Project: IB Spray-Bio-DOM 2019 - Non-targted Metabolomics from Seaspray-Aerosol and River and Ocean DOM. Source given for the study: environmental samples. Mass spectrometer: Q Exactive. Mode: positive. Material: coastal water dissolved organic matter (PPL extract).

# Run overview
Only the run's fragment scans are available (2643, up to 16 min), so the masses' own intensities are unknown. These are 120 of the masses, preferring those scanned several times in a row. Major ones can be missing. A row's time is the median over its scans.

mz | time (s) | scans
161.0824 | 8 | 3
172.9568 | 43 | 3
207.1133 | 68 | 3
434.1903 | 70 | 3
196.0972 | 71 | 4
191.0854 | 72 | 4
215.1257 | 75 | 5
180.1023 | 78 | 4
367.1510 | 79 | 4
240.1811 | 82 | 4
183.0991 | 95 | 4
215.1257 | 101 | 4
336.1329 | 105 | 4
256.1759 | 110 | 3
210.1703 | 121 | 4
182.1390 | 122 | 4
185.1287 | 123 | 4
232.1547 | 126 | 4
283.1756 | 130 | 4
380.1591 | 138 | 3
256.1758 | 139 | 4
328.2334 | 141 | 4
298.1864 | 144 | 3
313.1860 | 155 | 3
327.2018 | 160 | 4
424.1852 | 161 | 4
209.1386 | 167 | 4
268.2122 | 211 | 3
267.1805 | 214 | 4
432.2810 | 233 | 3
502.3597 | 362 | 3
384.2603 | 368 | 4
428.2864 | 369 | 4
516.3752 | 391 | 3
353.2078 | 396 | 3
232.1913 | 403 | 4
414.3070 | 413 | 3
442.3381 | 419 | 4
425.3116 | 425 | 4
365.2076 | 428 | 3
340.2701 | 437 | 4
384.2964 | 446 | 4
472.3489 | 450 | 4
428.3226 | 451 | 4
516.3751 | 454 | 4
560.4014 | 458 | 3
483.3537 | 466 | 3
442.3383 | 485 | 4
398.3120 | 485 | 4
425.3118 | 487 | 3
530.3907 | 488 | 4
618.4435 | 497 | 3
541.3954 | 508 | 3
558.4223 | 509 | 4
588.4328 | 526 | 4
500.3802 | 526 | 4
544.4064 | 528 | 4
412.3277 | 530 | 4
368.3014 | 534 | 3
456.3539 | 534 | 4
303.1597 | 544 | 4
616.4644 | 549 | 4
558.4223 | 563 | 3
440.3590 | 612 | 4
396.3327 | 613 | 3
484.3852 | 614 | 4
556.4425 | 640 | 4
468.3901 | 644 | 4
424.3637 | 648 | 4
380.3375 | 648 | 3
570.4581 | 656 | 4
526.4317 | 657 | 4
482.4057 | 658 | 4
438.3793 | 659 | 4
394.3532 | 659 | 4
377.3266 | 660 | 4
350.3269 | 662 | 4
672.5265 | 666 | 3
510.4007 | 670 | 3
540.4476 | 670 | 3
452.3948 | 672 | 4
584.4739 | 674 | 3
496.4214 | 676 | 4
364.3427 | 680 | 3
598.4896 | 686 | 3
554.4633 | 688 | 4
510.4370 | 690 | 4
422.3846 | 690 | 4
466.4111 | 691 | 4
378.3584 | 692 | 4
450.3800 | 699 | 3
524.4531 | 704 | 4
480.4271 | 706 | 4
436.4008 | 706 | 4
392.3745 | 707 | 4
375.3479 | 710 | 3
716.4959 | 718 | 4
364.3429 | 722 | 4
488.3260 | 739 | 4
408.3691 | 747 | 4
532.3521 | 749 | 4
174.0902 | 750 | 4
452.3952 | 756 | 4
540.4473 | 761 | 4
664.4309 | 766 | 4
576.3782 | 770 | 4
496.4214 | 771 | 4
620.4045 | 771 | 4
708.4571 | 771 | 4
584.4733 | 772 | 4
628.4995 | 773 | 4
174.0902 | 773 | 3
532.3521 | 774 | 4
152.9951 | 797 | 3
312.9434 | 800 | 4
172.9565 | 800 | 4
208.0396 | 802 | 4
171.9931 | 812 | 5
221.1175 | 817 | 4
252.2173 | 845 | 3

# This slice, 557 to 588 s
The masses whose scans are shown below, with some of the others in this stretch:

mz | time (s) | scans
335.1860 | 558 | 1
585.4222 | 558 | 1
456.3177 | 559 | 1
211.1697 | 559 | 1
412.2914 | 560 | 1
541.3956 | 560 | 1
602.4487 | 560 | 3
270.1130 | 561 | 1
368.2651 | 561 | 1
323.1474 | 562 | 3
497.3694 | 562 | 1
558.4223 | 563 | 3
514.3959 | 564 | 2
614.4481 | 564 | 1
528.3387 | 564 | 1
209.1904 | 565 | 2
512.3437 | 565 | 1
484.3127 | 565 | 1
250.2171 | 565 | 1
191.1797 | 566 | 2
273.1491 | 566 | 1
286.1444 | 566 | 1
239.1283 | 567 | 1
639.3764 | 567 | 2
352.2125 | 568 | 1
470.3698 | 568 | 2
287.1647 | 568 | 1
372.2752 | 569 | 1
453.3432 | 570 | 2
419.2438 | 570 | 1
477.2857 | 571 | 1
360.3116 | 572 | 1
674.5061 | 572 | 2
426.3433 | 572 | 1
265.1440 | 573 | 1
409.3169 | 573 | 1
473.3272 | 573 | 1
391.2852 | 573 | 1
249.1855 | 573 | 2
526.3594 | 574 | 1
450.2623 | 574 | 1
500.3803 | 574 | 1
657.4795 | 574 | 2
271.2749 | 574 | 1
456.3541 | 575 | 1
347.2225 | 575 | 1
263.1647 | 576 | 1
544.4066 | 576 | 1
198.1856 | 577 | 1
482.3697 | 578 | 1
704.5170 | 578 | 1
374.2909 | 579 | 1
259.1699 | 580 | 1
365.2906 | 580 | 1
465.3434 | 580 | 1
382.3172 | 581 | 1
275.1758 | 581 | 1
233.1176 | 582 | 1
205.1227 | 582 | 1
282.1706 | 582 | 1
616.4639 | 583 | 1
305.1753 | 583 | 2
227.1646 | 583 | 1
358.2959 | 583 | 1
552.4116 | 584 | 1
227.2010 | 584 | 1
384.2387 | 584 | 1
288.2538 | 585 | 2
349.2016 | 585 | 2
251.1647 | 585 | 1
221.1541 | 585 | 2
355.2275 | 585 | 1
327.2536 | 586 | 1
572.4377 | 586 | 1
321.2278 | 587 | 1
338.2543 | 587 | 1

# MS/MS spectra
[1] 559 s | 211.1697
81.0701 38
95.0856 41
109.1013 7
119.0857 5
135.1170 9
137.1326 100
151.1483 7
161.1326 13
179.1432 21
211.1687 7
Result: Composition C13H23O2+; not identified further. Estimated probability 0.99.
Fragment ions: 81.0701: C6H9+; 95.0856: C7H11+; 109.1013: C8H13+; 135.1170: C10H15+ loss of C3H8O2; 137.1326: C10H17+ loss of C3H6O2; 151.1483: C11H19+ loss of C2H4O2; 161.1326: C12H17+; 179.1432: C12H19O+ loss of CH4O; 211.1687: C13H23O2+ precursor

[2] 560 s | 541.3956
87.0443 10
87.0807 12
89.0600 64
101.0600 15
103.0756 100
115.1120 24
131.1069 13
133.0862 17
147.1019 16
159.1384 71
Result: Composition C27H57O10+; not identified further. Estimated probability 0.90.
Fragment ions: 87.0443: C4H7O2+; 87.0807: C5H11O+; 89.0600: C4H9O2+; 101.0600: C5H9O2+; 103.0756: C5H11O2+; 115.1120: C7H15O+; 131.1069: C7H15O2+; 147.1019: C7H15O3+; 159.1384: C9H19O2+

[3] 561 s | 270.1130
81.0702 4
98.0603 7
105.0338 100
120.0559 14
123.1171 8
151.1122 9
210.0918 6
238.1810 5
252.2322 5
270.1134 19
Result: Composition C16H16NO3+; not identified further. Estimated probability 0.99.
Fragment ions: 81.0702: C6H9+; 98.0603: C5H8NO+; 105.0338: C7H5O+; 210.0918: C14H12NO+ loss of C2H4O2; 270.1134: C16H16NO3+ precursor

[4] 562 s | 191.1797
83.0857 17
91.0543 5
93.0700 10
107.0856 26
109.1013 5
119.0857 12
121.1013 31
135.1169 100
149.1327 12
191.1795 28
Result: Composition C14H23+; not identified further. Estimated probability 1.00.
Fragment ions: 83.0857: C6H11+; 91.0543: C7H7+; 93.0700: C7H9+ loss of C7H14; 107.0856: C8H11+ loss of C6H12; 109.1013: C8H13+ loss of C6H10; 119.0857: C9H11+ loss of C5H12; 121.1013: C9H13+ loss of C5H10; 135.1169: C10H15+ loss of C4H8; 149.1327: C11H17+ loss of C3H6; 191.1795: C14H23+ precursor

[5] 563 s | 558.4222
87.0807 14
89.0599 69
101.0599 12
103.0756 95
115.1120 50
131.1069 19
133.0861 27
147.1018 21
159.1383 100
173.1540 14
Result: Likely formula C27H56O10 ([M+NH4]+, ion C27H60NO10+). Estimated probability 0.93. Likely class: Organooxygen compounds.
Structure candidates for C27H56O10 [M+NH4]+, most likely first: CCCCCOCCOCCOCCOCCOCCOCCOCCOCCOCCOCCCC (11%); none of these (89%)
Fragment ions: 87.0807: C5H11O+; 89.0599: C4H9O2+; 101.0599: C5H9O2+; 103.0756: C5H11O2+; 115.1120: C7H15O+; 131.1069: C7H15O2+; 147.1018: C7H15O3+; 159.1383: C9H19O2+; 173.1540: C10H21O2+

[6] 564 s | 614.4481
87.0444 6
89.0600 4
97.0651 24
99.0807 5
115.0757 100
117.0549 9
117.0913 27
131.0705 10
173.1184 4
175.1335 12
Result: Likely formula C30H60O11 ([M+NH4]+, ion C30H64NO11+). Estimated probability 0.93. Likely class: Organooxygen compounds.
Structure candidates for C30H60O11 [M+NH4]+, most likely first: CC(O)COC(C)COC(C)COC(C)COC(C)COC(C)COC(C)COC(C)COC(C)COCC1CO1 (in silico) (14%); CC(CO)OCC(C)OCC(C)OCC(C)OCC(C)OCC(C)OCC(C)OCC(C)OCC(C)OCC1CO1 (in silico) (3%); none of these (83%)
Fragment ions: 87.0444: C4H7O2+; 89.0600: C4H9O2+; 97.0651: C6H9O+; 99.0807: C6H11O+; 115.0757: C6H11O2+; 117.0549: C5H9O3+; 117.0913: C6H13O2+; 131.0705: C6H11O3+; 173.1184: C9H17O3+; 175.1335: C9H19O3+

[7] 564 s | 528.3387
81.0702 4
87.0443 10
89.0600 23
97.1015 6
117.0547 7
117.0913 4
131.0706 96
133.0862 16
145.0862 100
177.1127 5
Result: Likely formula C24H46O11 ([M+NH4]+, ion C24H50NO11+). Estimated probability 0.92.
Structure candidates for C24H46O11 [M+NH4]+, most likely first: C=CCOCCOCCOCCOCCOCCOCCOCCOCCOCCC(=O)OCC (13%); CCOC(=O)CCOCCOCCOCCOCCOCCOCCOCCOC1CCCCO1 (12%); none of these (75%)
Fragment ions: 81.0702: C6H9+; 87.0443: C4H7O2+; 89.0600: C4H9O2+; 97.1015: C7H13+; 117.0547: C5H9O3+; 117.0913: C6H13O2+; 131.0706: C6H11O3+; 145.0862: C7H13O3+; 177.1127: C8H17O4+

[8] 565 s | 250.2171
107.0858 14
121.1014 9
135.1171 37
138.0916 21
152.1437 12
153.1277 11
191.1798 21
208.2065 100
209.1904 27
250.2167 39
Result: Composition C16H28NO+; not identified further. Estimated probability 0.99.
Fragment ions: 107.0858: C8H11+; 121.1014: C9H13+; 135.1171: C10H15+; 138.0916: C8H12NO+; 152.1437: C10H18N+ loss of C6H10O; 153.1277: C10H17O+ loss of C6H11N; 191.1798: C14H23+ loss of C2H5NO; 208.2065: C14H26N+ loss of C2H2O; 209.1904: C14H25O+ loss of C2H3N; 250.2167: C16H28NO+ precursor

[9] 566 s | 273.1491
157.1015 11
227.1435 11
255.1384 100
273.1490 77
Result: Composition C17H21O3+; not identified further. Estimated probability 0.99.
Fragment ions: 157.1015: C12H13+; 227.1435: C16H19O+ loss of CH2O2; 255.1384: C17H19O2+ loss of H2O; 273.1490: C17H21O3+ precursor

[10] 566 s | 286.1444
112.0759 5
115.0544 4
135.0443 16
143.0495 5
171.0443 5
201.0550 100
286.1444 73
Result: Neutral formula C17H19NO3 ([M+H]+); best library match Piperine, SMILES c12cc(C=CC=CC(=O)N3CCCCC3)ccc1OCO2. Compound class: Alkaloids and derivatives.
Fragment ions: 112.0759: C6H10NO+; 115.0544: C9H7+; 135.0443: C8H7O2+; 143.0495: C10H7O+; 171.0443: C11H7O2+; 201.0550: C12H9O3+ loss of C5H11N; 286.1444: C17H20NO3+ precursor

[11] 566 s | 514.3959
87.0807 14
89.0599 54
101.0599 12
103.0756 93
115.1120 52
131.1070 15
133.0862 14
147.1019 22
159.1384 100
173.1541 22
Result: Likely formula C25H52O9 ([M+NH4]+, ion C25H56NO9+). Estimated probability 0.95. Likely class: Organooxygen compounds.
Fragment ions: 87.0807: C5H11O+; 89.0599: C4H9O2+; 101.0599: C5H9O2+; 103.0756: C5H11O2+; 115.1120: C7H15O+; 131.1070: C7H15O2+; 147.1019: C7H15O3+; 159.1384: C9H19O2+; 173.1541: C10H21O2+

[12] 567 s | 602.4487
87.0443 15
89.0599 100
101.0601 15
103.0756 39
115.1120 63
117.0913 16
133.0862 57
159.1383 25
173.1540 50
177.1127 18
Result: Likely formula C29H60O11 ([M+NH4]+, ion C29H64NO11+). Estimated probability 0.90. Likely class: Organooxygen compounds.
Fragment ions: 87.0443: C4H7O2+; 89.0599: C4H9O2+; 101.0601: C5H9O2+; 103.0756: C5H11O2+; 115.1120: C7H15O+; 117.0913: C6H13O2+; 159.1383: C9H19O2+; 173.1540: C10H21O2+; 177.1127: C8H17O4+

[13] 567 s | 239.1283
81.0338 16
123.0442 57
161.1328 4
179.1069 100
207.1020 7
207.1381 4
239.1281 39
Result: Likely formula C13H18O4 ([M+H]+, ion C13H19O4+). Estimated probability 0.98.
Fragment ions: 81.0338: C5H5O+; 123.0442: C7H7O2+; 161.1328: C12H17+ loss of CH2O4; 179.1069: C11H15O2+ loss of C2H4O2; 207.1020: C12H15O3+ loss of CH4O; 239.1281: C13H19O4+ precursor

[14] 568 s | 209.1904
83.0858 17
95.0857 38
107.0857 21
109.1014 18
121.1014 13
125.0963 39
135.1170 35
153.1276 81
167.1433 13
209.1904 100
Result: Composition C14H25O+; not identified further. Estimated probability 1.00.
Fragment ions: 83.0858: C6H11+; 95.0857: C7H11+; 107.0857: C8H11+; 109.1014: C8H13+; 121.1014: C9H13+ loss of C5H12O; 125.0963: C8H13O+ loss of C6H12; 135.1170: C10H15+ loss of C4H10O; 153.1276: C10H17O+ loss of C4H8; 167.1433: C11H19O+ loss of C3H6; 209.1904: C14H25O+ precursor

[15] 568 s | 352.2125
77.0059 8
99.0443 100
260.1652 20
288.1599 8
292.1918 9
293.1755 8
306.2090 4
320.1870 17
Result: Composition C19H30NO5+; not identified further. Estimated probability 0.99.
Fragment ions: 99.0443: C5H7O2+; 260.1652: C16H22NO2+ loss of C3H8O3; 288.1599: C17H22NO3+; 292.1918: C17H26NO3+ loss of C2H4O2; 293.1755: C17H25O4+ loss of C2H5NO; 320.1870: C18H26NO4+ loss of CH4O

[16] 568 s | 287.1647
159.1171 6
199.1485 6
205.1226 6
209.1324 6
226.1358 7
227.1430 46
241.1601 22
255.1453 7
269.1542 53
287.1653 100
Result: Composition C18H23O3+; not identified further. Estimated probability 1.00.
Fragment ions: 159.1171: C12H15+; 199.1485: C15H19+ loss of C3H4O3; 205.1226: C13H17O2+ loss of C5H6O; 209.1324: C16H17+ loss of C2H6O3; 226.1358: C16H18O+•; 227.1430: C16H19O+ loss of C2H4O2; 241.1601: C17H21O+ loss of CH2O2; 269.1542: C18H21O2+ loss of H2O; 287.1653: C18H23O3+ precursor

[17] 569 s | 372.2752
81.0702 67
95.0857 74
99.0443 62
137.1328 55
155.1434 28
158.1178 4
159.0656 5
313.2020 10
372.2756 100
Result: Composition C20H38NO5+; not identified further. Estimated probability 0.99.
Fragment ions: 81.0702: C6H9+; 95.0857: C7H11+; 99.0443: C5H7O2+; 137.1328: C10H17+; 155.1434: C10H19O+; 158.1178: C8H16NO2+; 159.0656: C7H11O4+; 313.2020: C17H29O5+ loss of C3H9N; 372.2756: C20H38NO5+ precursor

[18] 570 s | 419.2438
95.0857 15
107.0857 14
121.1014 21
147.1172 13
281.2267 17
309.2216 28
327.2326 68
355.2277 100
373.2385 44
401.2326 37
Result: Composition C24H35O6+; not identified further. Estimated probability 1.00.
Fragment ions: 95.0857: C7H11+; 107.0857: C8H11+; 121.1014: C9H13+; 147.1172: C11H15+; 281.2267: C21H29+; 309.2216: C22H29O+; 327.2326: C22H31O2+ loss of C2H4O4; 355.2277: C23H31O3+ loss of CH2O2 + H2O; 373.2385: C23H33O4+ loss of CH2O2; 401.2326: C24H33O5+ loss of H2O

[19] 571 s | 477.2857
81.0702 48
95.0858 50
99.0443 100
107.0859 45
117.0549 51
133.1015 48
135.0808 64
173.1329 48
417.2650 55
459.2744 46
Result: Composition C27H41O7+; not identified further. Estimated probability 1.00.
Fragment ions: 81.0702: C6H9+; 95.0858: C7H11+; 99.0443: C5H7O2+; 107.0859: C8H11+; 117.0549: C5H9O3+; 135.0808: C9H11O+; 173.1329: C13H17+; 417.2650: C25H37O5+ loss of C2H4O2; 459.2744: C27H39O6+ loss of H2O

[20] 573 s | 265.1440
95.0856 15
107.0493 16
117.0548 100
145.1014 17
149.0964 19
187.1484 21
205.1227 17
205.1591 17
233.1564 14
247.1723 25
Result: Composition C15H21O4+; not identified further. Estimated probability 1.00.
Fragment ions: 95.0856: C7H11+; 107.0493: C7H7O+; 117.0548: C5H9O3+; 145.1014: C11H13+; 149.0964: C10H13O+; 187.1484: C14H19+ loss of CH2O4; 205.1227: C13H17O2+ loss of C2H4O2

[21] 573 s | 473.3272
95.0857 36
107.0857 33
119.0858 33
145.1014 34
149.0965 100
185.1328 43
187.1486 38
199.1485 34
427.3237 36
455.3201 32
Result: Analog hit: Platanic acid | CC(=O)C1CCC2(C(=O)O)CCC3(C)C(CCC4C5(C)CCC(O)C(C)(C)C5CCC43C)C12 | [M+H]+ | delta +13.9793 | +O -H2. 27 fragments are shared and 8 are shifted. So [M+H]+ of C29H44O5. Suggests CH2 oxidized to a carbonyl. The link is tentative.
Fragment ions: 95.0857: C7H11+; 107.0857: C8H11+; 119.0858: C9H11+; 145.1014: C11H13+; 149.0965: C10H13O+; 185.1328: C14H17+; 187.1486: C14H19+

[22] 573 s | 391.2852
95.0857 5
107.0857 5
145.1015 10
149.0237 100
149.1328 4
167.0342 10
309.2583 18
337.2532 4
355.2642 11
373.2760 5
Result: Composition C24H39O4+; not identified further. Estimated probability 1.00. Likely class: Steroids and steroid derivatives.
Fragment ions: 95.0857: C7H11+; 107.0857: C8H11+; 145.1015: C11H13+; 149.0237: C8H5O3+; 149.1328: C11H17+; 167.0342: C8H7O4+; 309.2583: C23H33+; 337.2532: C24H33O+ loss of 3 H2O; 355.2642: C24H35O2+ loss of 2 H2O

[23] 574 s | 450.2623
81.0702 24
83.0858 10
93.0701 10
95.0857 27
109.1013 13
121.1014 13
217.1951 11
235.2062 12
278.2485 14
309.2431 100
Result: LPE 16:2, C21H40NO7P, [M+H]+; lysophosphatidylethanolamine by its class-specific fragments.
Fragment ions: 81.0702: C6H9+; 83.0858: C6H11+; 93.0701: C7H9+; 95.0857: C7H11+; 109.1013: C8H13+; 121.1014: C9H13+; 217.1951: C16H25+; 235.2062: C16H27O+; 278.2485: C18H32NO+; 309.2431: C19H33O3+

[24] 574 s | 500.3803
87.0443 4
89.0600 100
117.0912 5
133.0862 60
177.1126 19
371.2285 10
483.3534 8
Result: Likely formula C24H50O9 ([M+NH4]+, ion C24H54NO9+). Estimated probability 0.99.
Structure candidates for C24H50O9 [M+NH4]+, most likely first: CCCCCCCCOCCOCCOCCOCCOCCOCCOCCOCCO (47%); CCCCC(CC)COCCOCCOCCOCCOCCOCCOCCOCCO (5%); none of these (48%)
Fragment ions: 87.0443: C4H7O2+; 89.0600: C4H9O2+; 117.0912: C6H13O2+; 177.1126: C8H17O4+; 371.2285: C16H35O9+; 483.3534: C24H51O9+ loss of NH3

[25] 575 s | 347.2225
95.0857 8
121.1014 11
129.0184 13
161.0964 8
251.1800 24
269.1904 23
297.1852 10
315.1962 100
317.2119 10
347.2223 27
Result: Likely formula C21H30O4 ([M+H]+, ion C21H31O4+). Estimated probability 0.95.
Fragment ions: 95.0857: C7H11+; 121.1014: C9H13+; 129.0184: C5H5O4+; 161.0964: C11H13O+; 251.1800: C19H23+; 269.1904: C19H25O+ loss of C2H6O3; 297.1852: C20H25O2+; 315.1962: C20H27O3+ loss of CH4O; 317.2119: C20H29O3+ loss of CH2O; 347.2223: C21H31O4+ precursor

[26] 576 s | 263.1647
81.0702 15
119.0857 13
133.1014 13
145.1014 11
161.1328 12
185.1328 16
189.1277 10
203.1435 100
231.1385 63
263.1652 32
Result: Composition C16H23O3+; not identified further. Estimated probability 1.00.
Fragment ions: 81.0702: C6H9+; 119.0857: C9H11+; 145.1014: C11H13+; 161.1328: C12H17+; 185.1328: C14H17+ loss of C2H6O3; 189.1277: C13H17O+ loss of C3H6O2; 203.1435: C14H19O+ loss of C2H4O2; 231.1385: C15H19O2+ loss of CH4O; 263.1652: C16H23O3+ precursor

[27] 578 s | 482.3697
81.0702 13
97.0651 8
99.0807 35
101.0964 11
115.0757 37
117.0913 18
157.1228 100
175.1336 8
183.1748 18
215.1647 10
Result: Likely formula C24H48O8 ([M+NH4]+, ion C24H52NO8+). Estimated probability 0.93.
Fragment ions: 81.0702: C6H9+; 97.0651: C6H9O+; 99.0807: C6H11O+; 101.0964: C6H13O+; 115.0757: C6H11O2+; 117.0913: C6H13O2+; 157.1228: C9H17O2+; 175.1336: C9H19O3+; 183.1748: C12H23O+; 215.1647: C12H23O3+

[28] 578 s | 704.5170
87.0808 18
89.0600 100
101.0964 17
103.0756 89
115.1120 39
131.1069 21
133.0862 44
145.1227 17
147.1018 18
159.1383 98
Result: Likely formula C34H70O13 ([M+NH4]+, ion C34H74NO13+). Estimated probability 0.92. Likely class: Organooxygen compounds.
Fragment ions: 87.0808: C5H11O+; 89.0600: C4H9O2+; 101.0964: C6H13O+; 103.0756: C5H11O2+; 115.1120: C7H15O+; 131.1069: C7H15O2+; 145.1227: C8H17O2+; 147.1018: C7H15O3+; 159.1383: C9H19O2+

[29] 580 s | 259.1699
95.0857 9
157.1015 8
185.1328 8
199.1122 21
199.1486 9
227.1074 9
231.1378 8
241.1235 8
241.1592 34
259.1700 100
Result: Composition C17H23O2+; not identified further. Estimated probability 0.99.
Fragment ions: 95.0857: C7H11+; 157.1015: C12H13+; 185.1328: C14H17+ loss of C3H6O2; 199.1122: C14H15O+ loss of C3H8O; 199.1486: C15H19+ loss of C2H4O2; 231.1378: C15H19O2+ loss of C2H4; 241.1592: C17H21O+ loss of H2O; 259.1700: C17H23O2+ precursor

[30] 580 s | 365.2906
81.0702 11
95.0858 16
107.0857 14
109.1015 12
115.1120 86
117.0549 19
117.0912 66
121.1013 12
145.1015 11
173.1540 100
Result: Likely formula C19H40O6 ([M+H]+, ion C19H41O6+). Estimated probability 0.90.
Fragment ions: 81.0702: C6H9+; 95.0858: C7H11+; 107.0857: C8H11+; 109.1015: C8H13+; 115.1120: C7H15O+; 117.0549: C5H9O3+; 117.0912: C6H13O2+; 121.1013: C9H13+; 145.1015: C11H13+; 173.1540: C10H21O2+

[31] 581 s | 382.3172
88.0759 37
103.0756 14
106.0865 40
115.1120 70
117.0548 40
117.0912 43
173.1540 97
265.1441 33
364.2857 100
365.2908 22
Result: Appears at about the same time as scan 30, and together they fit one molecule, C19H40O6, as [M+H]+ there and [M+NH4]+ here. That would make the ion C19H44NO6+.
Fragment ions: 103.0756: C5H11O2+; 115.1120: C7H15O+; 117.0548: C5H9O3+; 117.0912: C6H13O2+; 173.1540: C10H21O2+

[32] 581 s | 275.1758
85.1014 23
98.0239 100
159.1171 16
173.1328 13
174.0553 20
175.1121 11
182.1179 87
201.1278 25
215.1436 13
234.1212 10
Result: Likely formula C16H22N2O2 ([M+H]+, ion C16H23N2O2+). Estimated probability 0.99. Likely class: Benzene and substituted derivatives.
Fragment ions: 85.1014: C6H13+; 98.0239: C4H4NO2+; 159.1171: C12H15+; 173.1328: C13H17+; 174.0553: C10H8NO2+; 175.1121: C12H15O+; 182.1179: C10H16NO2+ loss of C6H7N; 201.1278: C14H17O+ loss of C2H6N2O; 215.1436: C15H19O+ loss of CH4N2O

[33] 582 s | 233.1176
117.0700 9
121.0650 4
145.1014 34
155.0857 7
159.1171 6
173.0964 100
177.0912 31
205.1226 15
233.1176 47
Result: Composition C14H17O3+; not identified further. Estimated probability 1.00.
Fragment ions: 117.0700: C9H9+; 121.0650: C8H9O+; 145.1014: C11H13+ loss of C3H4O3; 155.0857: C12H11+ loss of C2H6O3; 159.1171: C12H15+ loss of C2H2O3; 173.0964: C12H13O+ loss of C2H4O2; 177.0912: C11H13O2+ loss of C3H4O; 205.1226: C13H17O2+ loss of CO; 233.1176: C14H17O3+ precursor

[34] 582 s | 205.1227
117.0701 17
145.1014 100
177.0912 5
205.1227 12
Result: Composition C13H17O2+; not identified further. Estimated probability 1.00.
Fragment ions: 117.0701: C9H9+ loss of C4H8O2; 145.1014: C11H13+ loss of C2H4O2; 177.0912: C11H13O2+ loss of C2H4; 205.1227: C13H17O2+ precursor

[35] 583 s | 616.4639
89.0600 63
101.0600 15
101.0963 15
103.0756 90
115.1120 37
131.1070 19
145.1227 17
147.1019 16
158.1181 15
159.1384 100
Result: Likely formula C30H62O11 ([M+NH4]+, ion C30H66NO11+). Estimated probability 0.96. Likely class: Organooxygen compounds.
Fragment ions: 89.0600: C4H9O2+; 101.0600: C5H9O2+; 101.0963: C6H13O+; 103.0756: C5H11O2+; 115.1120: C7H15O+; 131.1070: C7H15O2+; 145.1227: C8H17O2+; 147.1019: C7H15O3+; 158.1181: C8H16NO2+; 159.1384: C9H19O2+

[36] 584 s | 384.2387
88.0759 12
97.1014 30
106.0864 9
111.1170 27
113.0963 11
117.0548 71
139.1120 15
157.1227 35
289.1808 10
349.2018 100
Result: Likely formula C20H30O6 ([M+NH4]+, ion C20H34NO6+). Estimated probability 0.98.
Fragment ions: 97.1014: C7H13+; 111.1170: C8H15+; 113.0963: C7H13O+; 117.0548: C5H9O3+; 139.1120: C9H15O+; 157.1227: C9H17O2+; 289.1808: C18H25O3+; 349.2018: C20H29O5+ loss of H2O + NH3

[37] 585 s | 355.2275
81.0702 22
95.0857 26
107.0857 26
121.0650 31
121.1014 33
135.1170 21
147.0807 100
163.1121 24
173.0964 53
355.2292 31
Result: Composition C23H31O3+; not identified further. Estimated probability 1.00. Likely class: Steroids and steroid derivatives.
Fragment ions: 81.0702: C6H9+; 95.0857: C7H11+; 107.0857: C8H11+; 121.0650: C8H9O+; 121.1014: C9H13+; 135.1170: C10H15+; 147.0807: C10H11O+; 163.1121: C11H15O+; 173.0964: C12H13O+; 355.2292: C23H31O3+ precursor

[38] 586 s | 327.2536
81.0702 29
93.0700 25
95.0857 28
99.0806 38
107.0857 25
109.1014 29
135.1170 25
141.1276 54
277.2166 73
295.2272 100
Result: Likely formula C19H34O4 ([M+H]+, ion C19H35O4+). Estimated probability 0.95. Likely class: Fatty Acyls.
Structure candidates for C19H34O4 [M+H]+, most likely first: CCCCCC(=O)CCCC(=O)CCCCCCCC(=O)OC (in silico) (12%); none of these (88%)
Fragment ions: 81.0702: C6H9+; 93.0700: C7H9+; 95.0857: C7H11+; 99.0806: C6H11O+; 107.0857: C8H11+; 109.1014: C8H13+; 135.1170: C10H15+; 141.1276: C9H17O+; 277.2166: C18H29O2+; 295.2272: C18H31O3+ loss of CH4O

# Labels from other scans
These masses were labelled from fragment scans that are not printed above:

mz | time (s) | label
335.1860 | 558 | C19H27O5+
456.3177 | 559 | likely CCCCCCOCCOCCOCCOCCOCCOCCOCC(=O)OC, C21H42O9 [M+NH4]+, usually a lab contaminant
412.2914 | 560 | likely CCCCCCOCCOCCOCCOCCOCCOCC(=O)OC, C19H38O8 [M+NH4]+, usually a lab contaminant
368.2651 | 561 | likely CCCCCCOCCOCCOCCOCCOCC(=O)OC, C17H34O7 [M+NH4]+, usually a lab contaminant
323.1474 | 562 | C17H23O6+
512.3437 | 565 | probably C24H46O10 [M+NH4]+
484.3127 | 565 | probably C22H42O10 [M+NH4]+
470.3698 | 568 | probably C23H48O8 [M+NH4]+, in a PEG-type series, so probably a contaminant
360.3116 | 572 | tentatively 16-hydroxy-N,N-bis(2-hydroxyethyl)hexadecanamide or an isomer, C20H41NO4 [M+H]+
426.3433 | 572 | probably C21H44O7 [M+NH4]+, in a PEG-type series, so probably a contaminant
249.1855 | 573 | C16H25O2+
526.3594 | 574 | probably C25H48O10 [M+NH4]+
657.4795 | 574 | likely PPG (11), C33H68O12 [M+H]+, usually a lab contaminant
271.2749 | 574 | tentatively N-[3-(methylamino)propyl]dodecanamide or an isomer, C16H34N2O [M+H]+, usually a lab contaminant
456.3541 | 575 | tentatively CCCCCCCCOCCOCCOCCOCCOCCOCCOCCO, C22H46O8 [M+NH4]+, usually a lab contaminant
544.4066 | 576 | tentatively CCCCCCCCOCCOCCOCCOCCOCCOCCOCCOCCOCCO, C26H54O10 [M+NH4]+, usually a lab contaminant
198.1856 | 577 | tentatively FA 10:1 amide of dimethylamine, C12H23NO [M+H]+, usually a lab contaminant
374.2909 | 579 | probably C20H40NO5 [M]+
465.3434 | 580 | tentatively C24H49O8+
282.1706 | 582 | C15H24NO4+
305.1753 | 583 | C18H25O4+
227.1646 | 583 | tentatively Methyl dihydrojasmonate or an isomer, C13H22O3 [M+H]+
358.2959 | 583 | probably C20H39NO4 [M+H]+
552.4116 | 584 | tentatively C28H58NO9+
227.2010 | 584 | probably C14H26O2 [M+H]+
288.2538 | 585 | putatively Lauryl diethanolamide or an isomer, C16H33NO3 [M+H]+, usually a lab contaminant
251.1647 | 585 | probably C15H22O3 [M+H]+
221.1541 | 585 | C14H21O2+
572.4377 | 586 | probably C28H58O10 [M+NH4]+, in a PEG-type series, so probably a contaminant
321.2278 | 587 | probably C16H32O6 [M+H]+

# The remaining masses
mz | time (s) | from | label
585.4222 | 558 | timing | probably [M+H]+ of the molecule that gives 602.4487 (C29H60O11), in a PEG-type series, so probably a contaminant
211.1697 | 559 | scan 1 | C13H23O2+
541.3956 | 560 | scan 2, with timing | probably [M+H]+ of the molecule that gives 558.4223 (C27H56O10), in a PEG-type series, so probably a contaminant
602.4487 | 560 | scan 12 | probably C29H60O11 [M+NH4]+, in a PEG-type series, so probably a contaminant
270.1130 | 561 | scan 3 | C16H16NO3+
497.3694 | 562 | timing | probably [M+H]+ of the molecule that gives 514.3959 (C25H52O9), in a PEG-type series, so probably a contaminant
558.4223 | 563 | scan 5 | probably C27H56O10 [M+NH4]+, in a PEG-type series, so probably a contaminant
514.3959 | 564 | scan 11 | probably C25H52O9 [M+NH4]+, in a PEG-type series, so probably a contaminant
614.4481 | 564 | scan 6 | probably C30H60O11 [M+NH4]+
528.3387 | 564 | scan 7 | probably C24H46O11 [M+NH4]+
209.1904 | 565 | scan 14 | C14H25O+
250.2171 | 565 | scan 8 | C16H28NO+
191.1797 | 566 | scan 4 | C14H23+
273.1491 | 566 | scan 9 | C17H21O3+
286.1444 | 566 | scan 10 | putatively Piperine, C17H19NO3 [M+H]+
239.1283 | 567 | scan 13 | probably C13H18O4 [M+H]+
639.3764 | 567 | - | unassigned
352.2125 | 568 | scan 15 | C19H30NO5+
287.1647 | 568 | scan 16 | C18H23O3+
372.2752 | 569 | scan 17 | C20H38NO5+
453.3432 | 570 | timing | probably [M+H]+ of the molecule that gives 470.3698 (C23H48O8), in a PEG-type series, so probably a contaminant
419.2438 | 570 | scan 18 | C24H35O6+
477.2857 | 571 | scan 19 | C27H41O7+
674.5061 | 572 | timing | probably [M+NH4]+ of the molecule that gives 657.4795 (likely PPG (11)), usually a lab contaminant
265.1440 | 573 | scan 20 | C15H21O4+
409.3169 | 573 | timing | probably [M+H]+ of the molecule that gives 426.3433 (C21H44O7), in a PEG-type series, so probably a contaminant
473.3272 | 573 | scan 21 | probably C29H44O5 [M+H]+
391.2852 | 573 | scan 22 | C24H39O4+
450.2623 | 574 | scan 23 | LPE 16:2, C21H40NO7P [M+H]+
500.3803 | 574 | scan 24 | probably C24H50O9 [M+NH4]+
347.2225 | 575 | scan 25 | probably C21H30O4 [M+H]+
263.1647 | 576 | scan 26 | C16H23O3+
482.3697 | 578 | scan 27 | probably C24H48O8 [M+NH4]+
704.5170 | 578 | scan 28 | probably C34H70O13 [M+NH4]+, in a PEG-type series, so probably a contaminant
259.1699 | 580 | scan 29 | C17H23O2+
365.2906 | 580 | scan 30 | probably C19H40O6 [M+H]+, in a PEG-type series, so probably a contaminant
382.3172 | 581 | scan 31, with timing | probably [M+NH4]+ of the molecule that gives 365.2906 (C19H40O6), in a PEG-type series, so probably a contaminant
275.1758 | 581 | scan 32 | probably C16H22N2O2 [M+H]+
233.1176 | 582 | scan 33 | C14H17O3+
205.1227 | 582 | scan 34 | C13H17O2+
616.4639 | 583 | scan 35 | probably C30H62O11 [M+NH4]+, in a PEG-type series, so probably a contaminant
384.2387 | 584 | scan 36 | probably C20H30O6 [M+NH4]+
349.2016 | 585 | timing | probably [M+H-H2O]+ of the molecule that gives 384.2387 (C20H30O6)
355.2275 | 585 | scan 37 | C23H31O3+
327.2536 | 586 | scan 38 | probably C19H34O4 [M+H]+
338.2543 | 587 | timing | probably [M+NH4]+ of the molecule that gives 321.2278 (C16H32O6)

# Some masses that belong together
- At 560 s, 2 masses probably come from one molecule, C29H60O11, in a PEG-type series, so probably a contaminant: 602.4487 [M+NH4]+ and 585.4222 [M+H]+.
- At 563 s, 2 masses probably come from one molecule, C27H56O10, in a PEG-type series, so probably a contaminant: 558.4223 [M+NH4]+ and 541.3956 [M+H]+.
- At 564 s, 2 masses probably come from one molecule, C25H52O9, in a PEG-type series, so probably a contaminant: 514.3959 [M+NH4]+ and 497.3694 [M+H]+.
- At 568 s, 2 masses probably come from one molecule, C23H48O8, in a PEG-type series, so probably a contaminant: 470.3698 [M+NH4]+ and 453.3432 [M+H]+.
- At 572 s, 2 masses probably come from one molecule, C21H44O7, in a PEG-type series, so probably a contaminant: 426.3433 [M+NH4]+ and 409.3169 [M+H]+.
- At 574 s, 2 masses probably come from one molecule, likely PPG (11) (C33H68O12), usually a lab contaminant: 657.4795 [M+H]+ and 674.5061 [M+NH4]+.
- At 580 s, 2 masses probably come from one molecule, C19H40O6, in a PEG-type series, so probably a contaminant: 365.2906 [M+H]+ and 382.3172 [M+NH4]+.
- At 584 s, 2 masses probably come from one molecule, C20H30O6: 384.2387 [M+NH4]+ and 349.2016 [M+H-H2O]+.
- At 587 s, 2 masses probably come from one molecule, C16H32O6: 321.2278 [M+H]+ and 338.2543 [M+NH4]+.